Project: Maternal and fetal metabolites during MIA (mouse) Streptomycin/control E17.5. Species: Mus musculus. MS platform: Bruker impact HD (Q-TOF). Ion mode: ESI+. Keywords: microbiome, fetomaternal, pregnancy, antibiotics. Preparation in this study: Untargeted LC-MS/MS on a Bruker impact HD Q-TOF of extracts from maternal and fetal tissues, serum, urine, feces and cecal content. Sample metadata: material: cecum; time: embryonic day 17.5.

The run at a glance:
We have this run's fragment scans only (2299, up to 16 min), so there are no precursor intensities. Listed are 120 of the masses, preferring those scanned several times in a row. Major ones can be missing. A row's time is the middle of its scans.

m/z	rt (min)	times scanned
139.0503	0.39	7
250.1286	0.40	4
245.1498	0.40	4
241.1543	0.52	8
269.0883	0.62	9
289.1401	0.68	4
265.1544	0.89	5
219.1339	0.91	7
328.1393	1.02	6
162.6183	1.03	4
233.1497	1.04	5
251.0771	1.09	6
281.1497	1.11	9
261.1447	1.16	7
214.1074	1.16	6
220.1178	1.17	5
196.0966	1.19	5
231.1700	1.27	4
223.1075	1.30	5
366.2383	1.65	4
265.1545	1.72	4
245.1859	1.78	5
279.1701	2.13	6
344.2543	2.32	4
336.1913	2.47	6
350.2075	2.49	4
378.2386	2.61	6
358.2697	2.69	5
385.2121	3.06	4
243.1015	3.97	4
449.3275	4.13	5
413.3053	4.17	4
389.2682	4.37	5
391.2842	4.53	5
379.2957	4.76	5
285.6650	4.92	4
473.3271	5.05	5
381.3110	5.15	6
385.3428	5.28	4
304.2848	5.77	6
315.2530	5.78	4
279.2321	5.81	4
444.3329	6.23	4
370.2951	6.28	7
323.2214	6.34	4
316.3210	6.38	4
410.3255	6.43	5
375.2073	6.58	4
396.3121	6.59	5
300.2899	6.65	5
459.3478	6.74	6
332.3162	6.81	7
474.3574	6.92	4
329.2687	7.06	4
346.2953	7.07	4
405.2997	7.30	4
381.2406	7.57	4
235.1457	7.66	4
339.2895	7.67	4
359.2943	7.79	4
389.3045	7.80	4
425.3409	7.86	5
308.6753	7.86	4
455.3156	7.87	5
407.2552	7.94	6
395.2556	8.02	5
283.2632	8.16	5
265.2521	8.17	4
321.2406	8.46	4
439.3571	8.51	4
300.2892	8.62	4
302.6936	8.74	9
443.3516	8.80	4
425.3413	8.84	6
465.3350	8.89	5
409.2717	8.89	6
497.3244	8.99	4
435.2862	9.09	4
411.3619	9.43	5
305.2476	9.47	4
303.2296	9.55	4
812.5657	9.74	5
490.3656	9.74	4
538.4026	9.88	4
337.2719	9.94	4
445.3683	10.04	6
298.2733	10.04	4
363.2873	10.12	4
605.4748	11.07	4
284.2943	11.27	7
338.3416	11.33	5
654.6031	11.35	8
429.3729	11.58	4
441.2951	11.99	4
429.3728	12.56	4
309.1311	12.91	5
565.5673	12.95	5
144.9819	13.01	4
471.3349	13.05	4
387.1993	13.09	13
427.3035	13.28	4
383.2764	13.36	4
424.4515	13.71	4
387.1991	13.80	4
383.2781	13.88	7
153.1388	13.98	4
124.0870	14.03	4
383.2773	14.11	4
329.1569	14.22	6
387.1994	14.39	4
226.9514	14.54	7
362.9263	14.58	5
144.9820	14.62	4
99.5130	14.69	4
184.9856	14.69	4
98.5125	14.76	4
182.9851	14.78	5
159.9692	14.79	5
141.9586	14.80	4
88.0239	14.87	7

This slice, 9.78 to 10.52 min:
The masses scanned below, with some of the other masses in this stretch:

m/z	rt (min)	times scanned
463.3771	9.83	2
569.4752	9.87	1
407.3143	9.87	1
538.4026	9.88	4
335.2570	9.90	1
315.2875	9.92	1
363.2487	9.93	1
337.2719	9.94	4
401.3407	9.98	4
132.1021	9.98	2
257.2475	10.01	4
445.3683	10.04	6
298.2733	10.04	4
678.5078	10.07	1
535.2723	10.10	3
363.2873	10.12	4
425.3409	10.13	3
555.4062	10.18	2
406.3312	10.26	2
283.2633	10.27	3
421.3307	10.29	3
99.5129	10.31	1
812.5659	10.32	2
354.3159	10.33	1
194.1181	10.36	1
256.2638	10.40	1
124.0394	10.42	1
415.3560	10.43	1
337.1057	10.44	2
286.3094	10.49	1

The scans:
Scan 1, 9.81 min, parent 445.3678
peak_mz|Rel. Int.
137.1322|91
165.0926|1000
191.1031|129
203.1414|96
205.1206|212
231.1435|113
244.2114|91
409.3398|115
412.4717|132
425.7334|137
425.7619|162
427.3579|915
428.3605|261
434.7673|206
Best ion formula, uncertain: C29H49O3+. This scan alone may not settle the call.

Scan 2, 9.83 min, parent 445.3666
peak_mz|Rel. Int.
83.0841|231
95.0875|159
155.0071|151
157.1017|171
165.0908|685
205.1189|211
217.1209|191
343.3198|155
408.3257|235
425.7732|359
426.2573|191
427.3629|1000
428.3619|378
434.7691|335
Best ion formula, uncertain: C29H49O3+. This scan alone may not settle the call. Much of the strong signal is not assigned to this ion.

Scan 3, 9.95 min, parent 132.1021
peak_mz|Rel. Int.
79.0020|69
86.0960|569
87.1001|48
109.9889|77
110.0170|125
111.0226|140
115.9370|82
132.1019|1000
[M+H]+ of C6H13NO2; a weak lead is Leucine, CC(C)CC(N)C(=O)O or something close to it. Class: Carboxylic acids and derivatives. This scan alone may not settle the call.
Peaks:
  86.0960: C5H12N+ (loss of CH2O2)
  132.1019: C6H14NO2+ (precursor)

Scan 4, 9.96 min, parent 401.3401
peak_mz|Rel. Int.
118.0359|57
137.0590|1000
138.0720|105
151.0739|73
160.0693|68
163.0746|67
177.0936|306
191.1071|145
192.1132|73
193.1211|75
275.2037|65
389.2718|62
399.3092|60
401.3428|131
The ion is C27H45O2+. Class: Prenol lipids. This scan alone may not settle the call.
Peaks:
  137.0590: C8H9O2+
  163.0746: C10H11O2+
  191.1071: C12H15O2+
  193.1211: C12H17O2+
  401.3428: C27H45O2+ (precursor)

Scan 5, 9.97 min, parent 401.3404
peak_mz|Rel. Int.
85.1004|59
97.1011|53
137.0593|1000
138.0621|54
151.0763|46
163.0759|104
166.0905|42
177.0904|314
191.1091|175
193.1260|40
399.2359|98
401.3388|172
C27H45O2+; most likely C27H44O2 as [M+H]+. No structure assigned. Class: Prenol lipids.
Peaks:
  85.1004: C6H13+
  97.1011: C7H13+
  137.0593: C8H9O2+
  151.0763: C9H11O2+
  163.0759: C10H11O2+
  177.0904: C11H13O2+
  401.3388: C27H45O2+ (precursor)

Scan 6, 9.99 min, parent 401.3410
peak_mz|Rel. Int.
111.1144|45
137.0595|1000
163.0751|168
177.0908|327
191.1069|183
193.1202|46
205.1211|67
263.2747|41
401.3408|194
The ion is C27H45O2+. Class: Prenol lipids.
Peaks:
  137.0595: C8H9O2+
  163.0751: C10H11O2+
  177.0908: C11H13O2+
  191.1069: C12H15O2+
  205.1211: C13H17O2+ (loss of C14H28)
  263.2747: C19H35+ (loss of C8H10O2)
  401.3408: C27H45O2+ (precursor)

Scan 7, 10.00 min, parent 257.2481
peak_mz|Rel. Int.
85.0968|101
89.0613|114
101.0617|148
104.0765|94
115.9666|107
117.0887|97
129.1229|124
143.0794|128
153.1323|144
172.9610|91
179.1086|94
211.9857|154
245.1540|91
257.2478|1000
Best ion formula, uncertain: C16H33O2+.

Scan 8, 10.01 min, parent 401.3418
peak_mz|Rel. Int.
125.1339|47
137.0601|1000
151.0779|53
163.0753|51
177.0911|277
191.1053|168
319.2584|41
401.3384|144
The ion is C27H45O2+. Class: Prenol lipids.
Peaks:
  137.0601: C8H9O2+
  163.0753: C10H11O2+
  177.0911: C11H13O2+
  191.1053: C12H15O2+
  401.3384: C27H45O2+ (precursor)

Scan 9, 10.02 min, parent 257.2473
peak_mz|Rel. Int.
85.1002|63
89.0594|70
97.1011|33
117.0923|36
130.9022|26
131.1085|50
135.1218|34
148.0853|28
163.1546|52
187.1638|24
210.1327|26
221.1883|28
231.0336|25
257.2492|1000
C16H33O2+; most likely C16H32O2 as [M+H]+. No structure assigned.

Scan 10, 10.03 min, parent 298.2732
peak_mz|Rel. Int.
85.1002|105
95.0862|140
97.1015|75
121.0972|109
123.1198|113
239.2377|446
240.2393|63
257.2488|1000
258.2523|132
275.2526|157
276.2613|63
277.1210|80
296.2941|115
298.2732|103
The ion is C18H36NO2+.
Peaks:
  85.1002: C6H13+
  95.0862: C7H11+
  97.1015: C7H13+
  239.2377: C16H31O+ (loss of C2H5NO)
  257.2488: C16H33O2+ (loss of C2H3N)
  298.2732: C18H36NO2+ (precursor)

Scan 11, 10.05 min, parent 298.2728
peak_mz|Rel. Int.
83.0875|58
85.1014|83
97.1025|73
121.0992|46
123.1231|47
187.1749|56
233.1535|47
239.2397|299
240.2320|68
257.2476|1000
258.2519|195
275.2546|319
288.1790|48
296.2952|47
Best ion formula, uncertain: C18H36NO2+. This scan alone may not settle the call.
Peaks:
  85.1014: C6H13+
  97.1025: C7H13+
  240.2320: C15H30NO+ (loss of C3H6O)
  257.2476: C16H33O2+ (loss of C2H3N)

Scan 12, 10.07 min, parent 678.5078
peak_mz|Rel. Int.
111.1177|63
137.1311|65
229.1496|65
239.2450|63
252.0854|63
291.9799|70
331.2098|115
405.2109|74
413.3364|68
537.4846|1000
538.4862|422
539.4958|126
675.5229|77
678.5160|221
Fragments are those of a phosphatidylethanolamine. Mass fits PE 31:0, C36H72NO8P, as [M+H]+. Sum composition; the individual chains are not resolved.
Peaks:
  111.1177: C8H15+
  252.0854: C12H14NO5+
  537.4846: C34H65O4+ (loss of C2H8NO4P)

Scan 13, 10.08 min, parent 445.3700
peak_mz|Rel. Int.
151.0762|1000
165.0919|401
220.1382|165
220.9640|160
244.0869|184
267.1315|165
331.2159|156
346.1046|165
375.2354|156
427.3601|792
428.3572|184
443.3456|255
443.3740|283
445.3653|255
Best ion formula, uncertain: C29H49O3+. Much of the strong signal is not assigned to this ion.

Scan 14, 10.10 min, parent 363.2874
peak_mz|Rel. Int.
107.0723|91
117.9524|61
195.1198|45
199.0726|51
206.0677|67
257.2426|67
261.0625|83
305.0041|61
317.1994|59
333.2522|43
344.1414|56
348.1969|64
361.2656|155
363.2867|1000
The ion is C21H40NaO3+. Another ion of the same compound would help confirm this.

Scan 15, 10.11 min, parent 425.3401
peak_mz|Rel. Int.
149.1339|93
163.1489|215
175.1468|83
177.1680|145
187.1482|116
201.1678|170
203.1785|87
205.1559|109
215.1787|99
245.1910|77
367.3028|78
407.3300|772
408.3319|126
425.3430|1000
The ion is C29H45O2+.
Peaks:
  163.1489: C12H19+
  175.1468: C13H19+
  187.1482: C14H19+
  203.1785: C15H23+
  215.1787: C16H23+
  245.1910: C17H25O+ (loss of C12H20O)
  407.3300: C29H43O+ (loss of H2O)
  425.3430: C29H45O2+ (precursor)

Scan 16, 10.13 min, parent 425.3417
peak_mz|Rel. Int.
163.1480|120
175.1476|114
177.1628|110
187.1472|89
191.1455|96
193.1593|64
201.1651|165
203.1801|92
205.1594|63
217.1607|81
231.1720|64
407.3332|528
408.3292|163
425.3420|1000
The ion is C29H45O2+.
Peaks:
  163.1480: C12H19+
  175.1476: C13H19+
  177.1628: C13H21+
  187.1472: C14H19+
  193.1593: C13H21O+
  201.1651: C15H21+
  203.1801: C15H23+
  205.1594: C14H21O+
  407.3332: C29H43O+ (loss of H2O)
  425.3420: C29H45O2+ (precursor)

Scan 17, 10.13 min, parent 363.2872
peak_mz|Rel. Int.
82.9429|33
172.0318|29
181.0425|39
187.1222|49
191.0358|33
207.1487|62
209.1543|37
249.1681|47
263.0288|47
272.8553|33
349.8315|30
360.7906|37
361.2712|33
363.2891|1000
The ion is C21H40NaO3+. Another ion of the same compound would help confirm this.

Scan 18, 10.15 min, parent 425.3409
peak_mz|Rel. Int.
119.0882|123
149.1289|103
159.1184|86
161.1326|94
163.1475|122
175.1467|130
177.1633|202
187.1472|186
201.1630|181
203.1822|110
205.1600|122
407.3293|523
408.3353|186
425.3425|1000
The ion is C29H45O2+.
Peaks:
  161.1326: C12H17+
  163.1475: C12H19+
  177.1633: C13H21+
  187.1472: C14H19+
  201.1630: C15H21+
  205.1600: C14H21O+
  407.3293: C29H43O+ (loss of H2O)
  425.3425: C29H45O2+ (precursor)

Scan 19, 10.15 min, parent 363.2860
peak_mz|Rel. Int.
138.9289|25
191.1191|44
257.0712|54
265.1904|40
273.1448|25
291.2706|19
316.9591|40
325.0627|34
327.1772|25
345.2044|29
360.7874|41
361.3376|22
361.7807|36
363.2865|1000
The ion is C21H40NaO3+. Another ion of the same compound would help confirm this.

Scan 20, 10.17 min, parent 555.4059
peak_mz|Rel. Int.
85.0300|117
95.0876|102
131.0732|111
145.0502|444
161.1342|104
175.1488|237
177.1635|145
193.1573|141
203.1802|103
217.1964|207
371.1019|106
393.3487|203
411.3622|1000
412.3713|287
Best ion formula, uncertain: C35H55O5+.
Peaks:
  145.0502: C6H9O4+
  175.1488: C13H19+
  177.1635: C13H21+
  193.1573: C13H21O+
  203.1802: C15H23+
  217.1964: C16H25+
  393.3487: C29H45+ (loss of C6H10O5)
  411.3622: C29H47O+ (loss of C6H8O4)

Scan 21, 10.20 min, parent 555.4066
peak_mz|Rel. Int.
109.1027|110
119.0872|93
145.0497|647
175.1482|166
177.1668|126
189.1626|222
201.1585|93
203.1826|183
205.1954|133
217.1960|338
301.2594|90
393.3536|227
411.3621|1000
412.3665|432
Best ion formula, uncertain: C35H55O5+.
Peaks:
  145.0497: C6H9O4+
  175.1482: C13H19+
  189.1626: C14H21+
  205.1954: C15H25+
  217.1960: C16H25+
  393.3536: C29H45+ (loss of C6H10O5)
  411.3621: C29H47O+ (loss of C6H8O4)

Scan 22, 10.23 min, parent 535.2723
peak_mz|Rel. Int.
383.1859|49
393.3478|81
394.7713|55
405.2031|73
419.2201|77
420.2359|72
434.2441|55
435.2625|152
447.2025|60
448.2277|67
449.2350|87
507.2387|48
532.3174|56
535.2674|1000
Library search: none. Formula: undetermined. Neutral losses: C2H4 to 507.2387.

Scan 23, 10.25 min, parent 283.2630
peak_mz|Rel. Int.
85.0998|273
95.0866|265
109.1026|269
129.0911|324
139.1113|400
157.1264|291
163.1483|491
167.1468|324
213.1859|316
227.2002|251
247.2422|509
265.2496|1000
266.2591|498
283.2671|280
The ion is C18H35O2+.

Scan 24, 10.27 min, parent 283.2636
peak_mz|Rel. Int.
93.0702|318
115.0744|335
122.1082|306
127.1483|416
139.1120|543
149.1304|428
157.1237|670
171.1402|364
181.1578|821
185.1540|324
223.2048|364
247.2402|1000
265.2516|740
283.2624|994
The ion is C18H35O2+.
Peaks:
  93.0702: C7H9+
  115.0744: C6H11O2+ (loss of C12H24)
  127.1483: C9H19+ (loss of C9H16O2)
  139.1120: C9H15O+ (loss of C9H20O)
  181.1578: C12H21O+ (loss of C6H14O)
  185.1540: C11H21O2+ (loss of C7H14)
  223.2048: C15H27O+ (loss of C3H8O)
  247.2402: C18H31+ (loss of 2 H2O)
  265.2516: C18H33O+ (loss of H2O)
  283.2624: C18H35O2+ (precursor)

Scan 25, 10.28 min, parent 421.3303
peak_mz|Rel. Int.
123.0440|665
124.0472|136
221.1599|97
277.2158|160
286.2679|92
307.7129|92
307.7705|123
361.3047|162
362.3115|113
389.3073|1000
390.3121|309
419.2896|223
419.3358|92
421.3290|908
Best ion formula, uncertain: C26H45O4+.
Peaks:
  123.0440: C7H7O2+
  277.2158: C18H29O2+ (loss of C8H16O2)
  389.3073: C25H41O3+ (loss of CH4O)
  421.3290: C26H45O4+ (precursor)

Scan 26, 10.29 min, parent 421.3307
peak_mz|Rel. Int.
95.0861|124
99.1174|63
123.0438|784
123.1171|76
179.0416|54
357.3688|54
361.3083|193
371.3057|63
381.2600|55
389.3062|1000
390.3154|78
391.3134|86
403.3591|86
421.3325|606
Best ion formula, uncertain: C26H45O4+.
Peaks:
  95.0861: C7H11+
  99.1174: C7H15+
  123.0438: C7H7O2+
  123.1171: C9H15+
  361.3083: C24H41O2+ (loss of C2H4O2)
  389.3062: C25H41O3+ (loss of CH4O)
  421.3325: C26H45O4+ (precursor)

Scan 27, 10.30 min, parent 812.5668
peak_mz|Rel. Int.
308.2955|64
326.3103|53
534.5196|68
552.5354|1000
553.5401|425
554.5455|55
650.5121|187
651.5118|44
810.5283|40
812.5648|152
C41H83NO12P+; most likely C41H82NO12P as [M+H]+. No structure assigned.
Peaks:
  308.2955: C20H38NO+
  552.5354: C35H70NO3+
  650.5121: C35H73NO7P+ (loss of C6H10O5)
  651.5118: C39H72O5P+
  812.5648: C41H83NO12P+ (precursor)

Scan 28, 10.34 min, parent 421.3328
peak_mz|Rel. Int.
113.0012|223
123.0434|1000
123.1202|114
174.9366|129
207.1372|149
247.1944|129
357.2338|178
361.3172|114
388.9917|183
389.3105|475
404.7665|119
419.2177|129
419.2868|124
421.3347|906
Best ion formula, uncertain: C26H45O4+. Much of the strong signal is not assigned to this ion.

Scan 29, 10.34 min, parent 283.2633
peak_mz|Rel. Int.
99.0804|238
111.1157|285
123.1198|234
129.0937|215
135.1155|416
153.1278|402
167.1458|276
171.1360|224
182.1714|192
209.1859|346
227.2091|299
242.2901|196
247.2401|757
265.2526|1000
The ion is C18H35O2+. Much of the strong signal is not assigned to this ion.

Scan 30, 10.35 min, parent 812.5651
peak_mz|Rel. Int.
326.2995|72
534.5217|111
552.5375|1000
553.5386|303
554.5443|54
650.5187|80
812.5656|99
C41H83NO12P+; most likely C41H82NO12P as [M+H]+. No structure assigned.
Peaks:
  534.5217: C35H68NO2+
  552.5375: C35H70NO3+
  650.5187: C35H72NO9+ (loss of C6H11O3P)
  812.5656: C41H83NO12P+ (precursor)

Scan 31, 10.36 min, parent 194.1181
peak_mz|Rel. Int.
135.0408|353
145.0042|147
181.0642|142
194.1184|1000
Best ion formula, uncertain: C11H16NO2+.

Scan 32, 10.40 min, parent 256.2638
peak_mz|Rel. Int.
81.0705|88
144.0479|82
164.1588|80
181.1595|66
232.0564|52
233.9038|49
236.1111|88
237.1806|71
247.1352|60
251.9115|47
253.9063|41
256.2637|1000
Best ion formula, uncertain: C16H34NO+.

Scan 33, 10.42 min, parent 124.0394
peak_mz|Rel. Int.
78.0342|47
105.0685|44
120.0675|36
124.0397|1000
C6H6NO2+; most likely C6H5NO2 as [M+H]+. No structure assigned.

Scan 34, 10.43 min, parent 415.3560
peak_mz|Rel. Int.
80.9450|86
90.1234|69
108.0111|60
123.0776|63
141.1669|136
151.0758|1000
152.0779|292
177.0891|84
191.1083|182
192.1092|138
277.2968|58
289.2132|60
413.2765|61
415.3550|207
Best ion formula, uncertain: C28H47O2+. Class: Prenol lipids.
Peaks:
  151.0758: C9H11O2+
  191.1083: C12H15O2+
  415.3550: C28H47O2+ (precursor)
Possible structures for C28H46O2 [M+H]+ (probability):
  CC(C)=CCCC(C)CCCC(C)CCCC1(C)CCc2cc(O)c(C)c(C)c2O1, p=15%
  CC(C)=CCCC(C)CCCC(C)CCCC1(C)CCc2c(C)c(O)cc(C)c2O1, p=10%
  CC(=CCCC(C)CCCC1(C)CCc2cc(O)c(C)c(C)c2O1)CCCC(C)C, p=9%
  CC(=CCCC1(C)CCc2cc(O)c(C)c(C)c2O1)CCCC(C)CCCC(C)C, p=8%
  CC(=CCCC(C)CCCC1(C)CCc2c(C)c(O)cc(C)c2O1)CCCC(C)C, p=7%
  other, p=51%

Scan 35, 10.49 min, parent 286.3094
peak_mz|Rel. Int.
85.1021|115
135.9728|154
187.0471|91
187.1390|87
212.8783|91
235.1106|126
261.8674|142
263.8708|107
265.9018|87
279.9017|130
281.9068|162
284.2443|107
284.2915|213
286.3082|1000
Best ion formula, uncertain: C18H40NO+. This scan alone may not settle the call.

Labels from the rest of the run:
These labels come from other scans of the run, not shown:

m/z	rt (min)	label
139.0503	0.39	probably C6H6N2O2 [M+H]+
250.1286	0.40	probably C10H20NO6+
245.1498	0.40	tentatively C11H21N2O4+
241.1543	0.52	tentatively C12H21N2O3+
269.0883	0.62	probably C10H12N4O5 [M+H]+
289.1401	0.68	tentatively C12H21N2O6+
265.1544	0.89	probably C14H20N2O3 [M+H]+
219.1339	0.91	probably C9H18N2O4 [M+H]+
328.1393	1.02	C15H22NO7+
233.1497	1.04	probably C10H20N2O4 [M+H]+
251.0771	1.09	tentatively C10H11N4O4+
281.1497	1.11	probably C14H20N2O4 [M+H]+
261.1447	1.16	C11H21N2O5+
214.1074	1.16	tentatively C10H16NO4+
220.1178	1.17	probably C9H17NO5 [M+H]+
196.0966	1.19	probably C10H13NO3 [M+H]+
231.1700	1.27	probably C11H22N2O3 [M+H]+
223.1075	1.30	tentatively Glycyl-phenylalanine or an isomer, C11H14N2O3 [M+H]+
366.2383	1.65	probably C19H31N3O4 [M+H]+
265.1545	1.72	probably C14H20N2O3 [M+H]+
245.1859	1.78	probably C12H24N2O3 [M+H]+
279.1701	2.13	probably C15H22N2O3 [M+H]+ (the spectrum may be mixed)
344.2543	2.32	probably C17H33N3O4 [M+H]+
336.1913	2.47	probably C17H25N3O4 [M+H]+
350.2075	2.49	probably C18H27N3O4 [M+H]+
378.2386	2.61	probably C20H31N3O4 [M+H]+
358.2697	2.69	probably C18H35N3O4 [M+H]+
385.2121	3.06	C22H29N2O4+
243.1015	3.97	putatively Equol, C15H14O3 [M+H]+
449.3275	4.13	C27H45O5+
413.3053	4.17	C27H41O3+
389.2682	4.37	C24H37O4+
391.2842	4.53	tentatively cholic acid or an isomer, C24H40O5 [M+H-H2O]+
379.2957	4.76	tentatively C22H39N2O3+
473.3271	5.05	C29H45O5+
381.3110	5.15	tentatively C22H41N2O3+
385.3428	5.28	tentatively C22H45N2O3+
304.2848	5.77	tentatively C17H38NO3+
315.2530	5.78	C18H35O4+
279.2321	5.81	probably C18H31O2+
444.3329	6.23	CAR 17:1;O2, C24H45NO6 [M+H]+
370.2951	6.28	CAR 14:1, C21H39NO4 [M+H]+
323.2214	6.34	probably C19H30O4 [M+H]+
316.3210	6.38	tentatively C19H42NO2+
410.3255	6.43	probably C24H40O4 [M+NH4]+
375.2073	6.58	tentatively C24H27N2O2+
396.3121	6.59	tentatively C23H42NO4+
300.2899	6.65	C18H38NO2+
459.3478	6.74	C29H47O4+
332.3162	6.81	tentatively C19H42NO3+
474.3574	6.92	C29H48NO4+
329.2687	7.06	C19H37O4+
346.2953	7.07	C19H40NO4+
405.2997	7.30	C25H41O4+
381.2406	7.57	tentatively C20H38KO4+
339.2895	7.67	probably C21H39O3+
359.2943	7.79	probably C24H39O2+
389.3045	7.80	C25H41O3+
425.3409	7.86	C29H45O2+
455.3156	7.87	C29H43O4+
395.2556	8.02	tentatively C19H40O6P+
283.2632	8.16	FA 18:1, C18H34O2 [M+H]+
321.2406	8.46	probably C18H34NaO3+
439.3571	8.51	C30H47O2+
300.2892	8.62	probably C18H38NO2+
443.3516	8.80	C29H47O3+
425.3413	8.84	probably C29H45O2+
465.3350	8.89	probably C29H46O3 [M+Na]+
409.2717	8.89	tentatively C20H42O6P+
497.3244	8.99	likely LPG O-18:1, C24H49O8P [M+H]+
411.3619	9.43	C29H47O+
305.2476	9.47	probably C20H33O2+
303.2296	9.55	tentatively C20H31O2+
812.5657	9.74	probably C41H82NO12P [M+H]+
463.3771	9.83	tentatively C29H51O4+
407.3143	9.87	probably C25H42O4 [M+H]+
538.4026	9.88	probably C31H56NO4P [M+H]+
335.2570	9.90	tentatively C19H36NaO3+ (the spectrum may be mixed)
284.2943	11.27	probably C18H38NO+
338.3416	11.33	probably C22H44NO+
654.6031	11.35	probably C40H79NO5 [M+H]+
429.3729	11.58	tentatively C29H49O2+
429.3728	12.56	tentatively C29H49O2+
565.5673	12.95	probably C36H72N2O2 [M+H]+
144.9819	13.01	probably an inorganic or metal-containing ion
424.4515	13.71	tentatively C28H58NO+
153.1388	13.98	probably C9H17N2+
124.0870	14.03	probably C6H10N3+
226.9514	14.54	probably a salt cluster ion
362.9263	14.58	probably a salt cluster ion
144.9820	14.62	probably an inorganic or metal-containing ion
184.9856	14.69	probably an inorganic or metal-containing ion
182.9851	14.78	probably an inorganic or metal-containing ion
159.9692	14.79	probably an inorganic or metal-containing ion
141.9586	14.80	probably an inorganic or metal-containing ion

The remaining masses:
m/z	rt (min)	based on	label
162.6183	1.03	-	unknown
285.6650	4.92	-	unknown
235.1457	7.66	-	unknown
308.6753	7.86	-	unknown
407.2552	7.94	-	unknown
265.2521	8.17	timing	probably [M+H-H2O]+ of the molecule that gives 283.2632 (FA 18:1)
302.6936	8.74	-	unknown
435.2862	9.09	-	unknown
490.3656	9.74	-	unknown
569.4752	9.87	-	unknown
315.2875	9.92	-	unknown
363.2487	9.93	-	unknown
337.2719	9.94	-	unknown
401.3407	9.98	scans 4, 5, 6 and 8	probably C27H44O2 [M+H]+
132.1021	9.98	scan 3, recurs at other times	tentatively Leucine or an isomer, C6H13NO2 [M+H]+ (perhaps background, or a peak's tail)
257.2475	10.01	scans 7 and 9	probably C16H32O2 [M+H]+
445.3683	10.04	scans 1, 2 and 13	tentatively C29H49O3+
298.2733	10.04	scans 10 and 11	C18H36NO2+
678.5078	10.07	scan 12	PE 31:0, C36H72NO8P [M+H]+
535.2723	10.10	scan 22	unknown
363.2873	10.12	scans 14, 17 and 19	probably C21H40NaO3+
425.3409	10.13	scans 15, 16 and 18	C29H45O2+
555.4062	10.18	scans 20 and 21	tentatively C35H55O5+
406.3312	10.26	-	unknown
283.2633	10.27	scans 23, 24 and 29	probably C18H35O2+
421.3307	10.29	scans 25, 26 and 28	tentatively C26H45O4+
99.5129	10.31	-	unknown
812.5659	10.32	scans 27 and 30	probably C41H82NO12P [M+H]+
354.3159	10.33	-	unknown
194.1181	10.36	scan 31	tentatively C11H16NO2+
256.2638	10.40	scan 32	tentatively C16H34NO+
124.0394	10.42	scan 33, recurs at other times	probably C6H5NO2 [M+H]+ (perhaps background, or a peak's tail)
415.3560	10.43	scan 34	tentatively C28H47O2+
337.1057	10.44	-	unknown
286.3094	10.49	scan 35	tentatively C18H40NO+
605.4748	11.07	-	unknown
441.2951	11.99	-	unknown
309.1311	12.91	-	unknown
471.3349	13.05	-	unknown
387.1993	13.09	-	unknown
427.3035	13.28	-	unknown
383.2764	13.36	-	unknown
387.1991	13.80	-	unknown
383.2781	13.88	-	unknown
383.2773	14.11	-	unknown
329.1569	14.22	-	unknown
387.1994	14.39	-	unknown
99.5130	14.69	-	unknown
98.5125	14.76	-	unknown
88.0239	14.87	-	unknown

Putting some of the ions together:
- At 8.16 min, 2 masses probably come from one molecule, FA 18:1 (C18H34O2): 283.2632 [M+H]+ and 265.2521 [M+H-H2O]+.